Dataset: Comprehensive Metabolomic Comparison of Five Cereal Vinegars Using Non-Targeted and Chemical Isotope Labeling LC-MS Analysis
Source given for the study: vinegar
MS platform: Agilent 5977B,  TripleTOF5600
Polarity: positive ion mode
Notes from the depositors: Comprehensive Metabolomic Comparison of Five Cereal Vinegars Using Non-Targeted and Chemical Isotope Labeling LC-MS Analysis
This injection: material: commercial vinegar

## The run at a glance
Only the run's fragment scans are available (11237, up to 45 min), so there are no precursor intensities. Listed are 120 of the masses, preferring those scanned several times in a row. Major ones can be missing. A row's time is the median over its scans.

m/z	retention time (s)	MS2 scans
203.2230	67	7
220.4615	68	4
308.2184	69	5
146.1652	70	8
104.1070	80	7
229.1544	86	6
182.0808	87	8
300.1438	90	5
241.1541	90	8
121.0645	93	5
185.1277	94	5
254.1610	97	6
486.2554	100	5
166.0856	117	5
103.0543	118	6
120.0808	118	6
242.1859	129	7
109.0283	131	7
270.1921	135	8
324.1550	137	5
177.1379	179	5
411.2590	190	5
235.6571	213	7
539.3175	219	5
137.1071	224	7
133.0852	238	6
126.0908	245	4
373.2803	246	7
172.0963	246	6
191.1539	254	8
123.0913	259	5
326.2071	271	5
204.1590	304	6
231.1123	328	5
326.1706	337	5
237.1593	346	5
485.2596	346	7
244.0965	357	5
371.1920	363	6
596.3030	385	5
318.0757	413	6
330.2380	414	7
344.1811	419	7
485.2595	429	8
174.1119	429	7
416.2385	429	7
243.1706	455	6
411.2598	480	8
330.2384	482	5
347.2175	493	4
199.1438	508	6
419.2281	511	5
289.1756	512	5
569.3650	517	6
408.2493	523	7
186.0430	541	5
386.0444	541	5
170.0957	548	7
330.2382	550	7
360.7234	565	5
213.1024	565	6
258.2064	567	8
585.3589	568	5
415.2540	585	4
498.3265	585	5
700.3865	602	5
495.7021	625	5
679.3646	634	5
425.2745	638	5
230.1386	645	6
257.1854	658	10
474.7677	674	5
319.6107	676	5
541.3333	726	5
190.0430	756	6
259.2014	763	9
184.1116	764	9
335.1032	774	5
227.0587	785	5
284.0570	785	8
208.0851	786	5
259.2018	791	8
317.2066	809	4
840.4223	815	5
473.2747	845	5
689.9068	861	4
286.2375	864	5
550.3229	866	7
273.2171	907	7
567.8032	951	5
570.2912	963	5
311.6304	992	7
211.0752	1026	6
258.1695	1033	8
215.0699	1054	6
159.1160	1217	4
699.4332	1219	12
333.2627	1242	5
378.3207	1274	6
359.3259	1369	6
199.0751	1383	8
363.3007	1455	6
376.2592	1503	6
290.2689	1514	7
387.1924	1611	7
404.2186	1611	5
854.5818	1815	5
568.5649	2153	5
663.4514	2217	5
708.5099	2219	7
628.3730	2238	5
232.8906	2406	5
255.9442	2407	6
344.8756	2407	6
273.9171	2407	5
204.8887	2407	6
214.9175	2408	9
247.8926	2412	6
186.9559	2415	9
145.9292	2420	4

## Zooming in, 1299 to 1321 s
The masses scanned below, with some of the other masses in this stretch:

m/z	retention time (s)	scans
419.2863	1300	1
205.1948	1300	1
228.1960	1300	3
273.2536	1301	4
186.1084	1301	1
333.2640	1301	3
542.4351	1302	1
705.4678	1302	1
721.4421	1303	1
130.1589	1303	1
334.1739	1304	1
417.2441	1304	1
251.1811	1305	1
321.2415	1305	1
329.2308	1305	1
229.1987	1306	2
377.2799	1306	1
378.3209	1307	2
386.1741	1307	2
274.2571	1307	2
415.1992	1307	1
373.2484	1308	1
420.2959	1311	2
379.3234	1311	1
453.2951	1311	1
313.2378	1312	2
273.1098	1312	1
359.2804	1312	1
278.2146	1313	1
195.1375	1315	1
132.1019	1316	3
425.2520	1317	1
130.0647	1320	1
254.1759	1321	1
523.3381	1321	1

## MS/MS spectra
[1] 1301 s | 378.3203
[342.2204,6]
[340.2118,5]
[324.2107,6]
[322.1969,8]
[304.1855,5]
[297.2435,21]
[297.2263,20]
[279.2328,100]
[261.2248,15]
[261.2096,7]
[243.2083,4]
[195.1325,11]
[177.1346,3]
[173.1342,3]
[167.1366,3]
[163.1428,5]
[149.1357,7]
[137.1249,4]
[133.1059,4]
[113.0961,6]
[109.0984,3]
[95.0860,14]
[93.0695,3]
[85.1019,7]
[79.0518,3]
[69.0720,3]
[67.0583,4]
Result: Ion formula probably C20H44NO5+. Confidence 0.65.
Peak formulas, by exact mass: 297.2435 C18H33O3+; 279.2328 C18H31O2+; 113.0961 C7H13O+; 95.0860 C7H11+; 85.1019 C6H13+

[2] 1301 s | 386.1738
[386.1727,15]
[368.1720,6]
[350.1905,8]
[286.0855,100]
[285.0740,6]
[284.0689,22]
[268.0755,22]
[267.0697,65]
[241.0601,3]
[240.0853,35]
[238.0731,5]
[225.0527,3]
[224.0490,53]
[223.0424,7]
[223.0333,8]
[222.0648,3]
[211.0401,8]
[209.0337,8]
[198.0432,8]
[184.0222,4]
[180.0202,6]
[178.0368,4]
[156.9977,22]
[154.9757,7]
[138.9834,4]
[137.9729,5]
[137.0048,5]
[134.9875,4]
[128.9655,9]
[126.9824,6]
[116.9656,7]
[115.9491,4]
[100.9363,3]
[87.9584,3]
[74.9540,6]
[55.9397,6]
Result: Ranked ion formulas (unconfirmed): C17H28N3O5S+, score 0.12. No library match.

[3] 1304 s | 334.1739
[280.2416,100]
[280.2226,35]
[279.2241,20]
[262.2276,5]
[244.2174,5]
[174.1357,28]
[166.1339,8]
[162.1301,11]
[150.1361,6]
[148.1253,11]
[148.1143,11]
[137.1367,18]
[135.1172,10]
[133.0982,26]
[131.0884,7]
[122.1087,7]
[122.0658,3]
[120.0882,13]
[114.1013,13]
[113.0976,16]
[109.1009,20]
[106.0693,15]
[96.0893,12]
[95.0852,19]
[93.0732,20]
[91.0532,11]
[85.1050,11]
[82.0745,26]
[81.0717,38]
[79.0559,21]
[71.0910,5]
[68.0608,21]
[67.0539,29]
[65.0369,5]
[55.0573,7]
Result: Small ions: 135.1172 C10H15+, 109.1009 C8H13+, 95.0852 C7H11+, 67.0539 C5H7+. Formula: undetermined. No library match.

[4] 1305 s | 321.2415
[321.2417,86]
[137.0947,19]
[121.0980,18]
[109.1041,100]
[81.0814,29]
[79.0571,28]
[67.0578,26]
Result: The ion is C20H33O3+. This scan alone may not settle the call.

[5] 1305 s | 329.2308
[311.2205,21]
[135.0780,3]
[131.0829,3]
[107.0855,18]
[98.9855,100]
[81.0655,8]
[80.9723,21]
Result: Ion formula probably C18H33O5+. This ion alone may not settle the call. Some main peaks are unassigned, so the spectrum may be mixed.

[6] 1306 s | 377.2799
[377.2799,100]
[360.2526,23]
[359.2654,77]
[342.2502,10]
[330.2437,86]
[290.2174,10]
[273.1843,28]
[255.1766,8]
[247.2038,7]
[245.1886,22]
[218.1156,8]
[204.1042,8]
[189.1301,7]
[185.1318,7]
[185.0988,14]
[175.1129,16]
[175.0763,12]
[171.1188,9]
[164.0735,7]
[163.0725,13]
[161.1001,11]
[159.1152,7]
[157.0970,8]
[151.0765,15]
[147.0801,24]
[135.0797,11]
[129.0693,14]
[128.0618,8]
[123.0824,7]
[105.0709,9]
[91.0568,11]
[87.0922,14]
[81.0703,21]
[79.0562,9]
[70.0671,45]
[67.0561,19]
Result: The ion is C22H37N2O3+. Confidence 0.99.
Peak formulas, by exact mass: 377.2799 C22H37N2O3+ (precursor); 360.2526 C22H34NO3+ loss of NH3; 330.2437 C21H32NO2+ loss of CH5NO; 273.1843 C18H25O2+; 185.1318 C14H17+; 175.1129 C12H15O+; 175.0763 C11H11O2+; 157.0970 C7H13N2O2+; 151.0765 C9H11O2+; 147.0801 C10H11O+; 135.0797 C9H11O+; 129.0693 C10H9+; 105.0709 C8H9+; 87.0922 C4H11N2+; 81.0703 C6H9+

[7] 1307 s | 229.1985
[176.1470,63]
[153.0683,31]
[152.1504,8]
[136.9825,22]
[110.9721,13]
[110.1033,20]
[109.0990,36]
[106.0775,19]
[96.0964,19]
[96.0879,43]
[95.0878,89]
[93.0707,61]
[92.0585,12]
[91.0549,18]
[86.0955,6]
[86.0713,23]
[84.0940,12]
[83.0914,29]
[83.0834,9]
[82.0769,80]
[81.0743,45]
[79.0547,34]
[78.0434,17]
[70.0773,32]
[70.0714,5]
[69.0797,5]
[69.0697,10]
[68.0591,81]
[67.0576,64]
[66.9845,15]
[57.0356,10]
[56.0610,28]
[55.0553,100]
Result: The ion is C13H26NO2+. The selected precursor is its M+1 isotope peak.

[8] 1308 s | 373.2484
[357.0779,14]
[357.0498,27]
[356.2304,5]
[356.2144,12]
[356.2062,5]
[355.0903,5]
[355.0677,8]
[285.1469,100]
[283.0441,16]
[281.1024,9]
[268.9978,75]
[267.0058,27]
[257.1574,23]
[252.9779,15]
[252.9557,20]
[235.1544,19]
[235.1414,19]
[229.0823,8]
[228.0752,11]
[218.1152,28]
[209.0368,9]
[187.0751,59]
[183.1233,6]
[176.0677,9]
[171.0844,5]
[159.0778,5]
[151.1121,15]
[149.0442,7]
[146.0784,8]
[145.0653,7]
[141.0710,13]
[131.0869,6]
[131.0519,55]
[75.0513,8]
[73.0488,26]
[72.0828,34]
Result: Small ions: 141.0710 C11H9+, 131.0869 C10H11+. Formula: undetermined. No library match.

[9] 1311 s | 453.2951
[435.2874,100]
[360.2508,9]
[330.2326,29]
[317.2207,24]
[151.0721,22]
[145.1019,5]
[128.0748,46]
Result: Neutral losses: H2O to 435.2874. Small ions: 145.1019 C11H13+. Formula: undetermined. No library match.

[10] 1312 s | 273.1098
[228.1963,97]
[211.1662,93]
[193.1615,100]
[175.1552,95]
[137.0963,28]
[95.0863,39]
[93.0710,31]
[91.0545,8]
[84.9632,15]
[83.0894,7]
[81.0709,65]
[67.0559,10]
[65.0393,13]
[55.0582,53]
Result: Small ions: 95.0863 C7H11+, 93.0710 C7H9+, 91.0545 C7H7+, 81.0709 C6H9+, 65.0393 C5H5+. Formula: undetermined. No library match.

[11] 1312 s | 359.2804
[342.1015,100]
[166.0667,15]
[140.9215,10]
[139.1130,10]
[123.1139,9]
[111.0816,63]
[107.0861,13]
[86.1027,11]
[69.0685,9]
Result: Small ions: 139.1130 C9H15O+, 111.0816 C7H11O+, 107.0861 C8H11+. Formula: undetermined. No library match.

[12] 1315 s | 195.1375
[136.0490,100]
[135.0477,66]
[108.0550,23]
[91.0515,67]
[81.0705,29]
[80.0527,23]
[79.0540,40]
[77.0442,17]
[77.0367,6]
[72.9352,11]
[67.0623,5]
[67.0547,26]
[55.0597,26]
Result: The ion is C12H19O2+. This scan alone may not settle the call. Some main peaks are unassigned, so the spectrum may be mixed.

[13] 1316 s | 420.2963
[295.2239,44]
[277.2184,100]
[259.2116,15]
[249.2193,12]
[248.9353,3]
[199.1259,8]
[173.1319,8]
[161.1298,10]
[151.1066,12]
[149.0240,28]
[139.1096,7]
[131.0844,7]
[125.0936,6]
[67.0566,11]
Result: Formula: undetermined. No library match.

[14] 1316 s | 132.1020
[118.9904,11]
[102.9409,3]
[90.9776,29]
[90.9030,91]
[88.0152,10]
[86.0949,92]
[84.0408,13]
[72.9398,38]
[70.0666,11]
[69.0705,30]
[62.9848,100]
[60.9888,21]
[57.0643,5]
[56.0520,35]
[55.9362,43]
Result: The ion is C6H14NO2+. Some main peaks are unassigned, so the spectrum may be mixed.

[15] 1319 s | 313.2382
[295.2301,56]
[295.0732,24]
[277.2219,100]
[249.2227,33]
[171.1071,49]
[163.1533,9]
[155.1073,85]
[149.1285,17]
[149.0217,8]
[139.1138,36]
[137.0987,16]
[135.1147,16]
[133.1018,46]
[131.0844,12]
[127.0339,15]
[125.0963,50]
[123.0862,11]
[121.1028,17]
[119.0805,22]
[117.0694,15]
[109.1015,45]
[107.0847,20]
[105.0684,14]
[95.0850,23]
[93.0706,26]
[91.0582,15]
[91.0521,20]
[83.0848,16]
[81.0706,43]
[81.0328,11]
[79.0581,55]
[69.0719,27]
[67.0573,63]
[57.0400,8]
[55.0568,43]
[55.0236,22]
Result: Ion formula probably C18H33O4+. This scan alone may not settle the call. Some main peaks are unassigned, so the spectrum may be mixed.

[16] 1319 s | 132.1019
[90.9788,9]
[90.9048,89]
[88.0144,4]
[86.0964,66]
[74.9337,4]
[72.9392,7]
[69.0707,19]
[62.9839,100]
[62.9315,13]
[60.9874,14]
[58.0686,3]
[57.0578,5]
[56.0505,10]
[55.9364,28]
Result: The ion is C6H14NO2+. Some main peaks are unassigned, so the spectrum may be mixed.

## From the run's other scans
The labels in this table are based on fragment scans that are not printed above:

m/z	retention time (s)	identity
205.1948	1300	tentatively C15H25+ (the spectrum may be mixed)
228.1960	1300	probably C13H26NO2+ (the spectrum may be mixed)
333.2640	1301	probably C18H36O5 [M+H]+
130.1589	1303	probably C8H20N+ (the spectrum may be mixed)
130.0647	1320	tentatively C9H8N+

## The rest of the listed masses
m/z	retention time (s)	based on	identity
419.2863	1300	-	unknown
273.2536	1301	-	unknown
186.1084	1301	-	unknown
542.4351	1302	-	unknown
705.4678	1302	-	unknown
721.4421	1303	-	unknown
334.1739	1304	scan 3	unknown
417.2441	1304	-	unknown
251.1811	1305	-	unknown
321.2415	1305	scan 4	probably C20H33O3+
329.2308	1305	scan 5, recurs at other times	tentatively C18H33O5+ (the spectrum may be mixed) (perhaps background, or a peak's tail)
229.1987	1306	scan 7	perhaps an isotope peak of C13H26NO2+
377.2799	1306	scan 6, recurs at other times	C22H37N2O3+ (perhaps background, or a peak's tail)
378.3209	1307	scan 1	tentatively C20H44NO5+
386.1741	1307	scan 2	unknown
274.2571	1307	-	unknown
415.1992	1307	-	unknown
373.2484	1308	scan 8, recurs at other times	unknown (perhaps background, or a peak's tail)
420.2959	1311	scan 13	unknown
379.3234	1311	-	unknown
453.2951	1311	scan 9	unknown
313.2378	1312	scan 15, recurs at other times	tentatively C18H33O4+ (the spectrum may be mixed) (perhaps background, or a peak's tail)
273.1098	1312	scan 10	unknown
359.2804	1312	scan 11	unknown
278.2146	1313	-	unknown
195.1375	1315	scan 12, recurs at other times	probably C12H19O2+ (the spectrum may be mixed) (perhaps background, or a peak's tail)
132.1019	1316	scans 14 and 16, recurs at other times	probably C6H14NO2+ (the spectrum may be mixed) (perhaps background, or a peak's tail)
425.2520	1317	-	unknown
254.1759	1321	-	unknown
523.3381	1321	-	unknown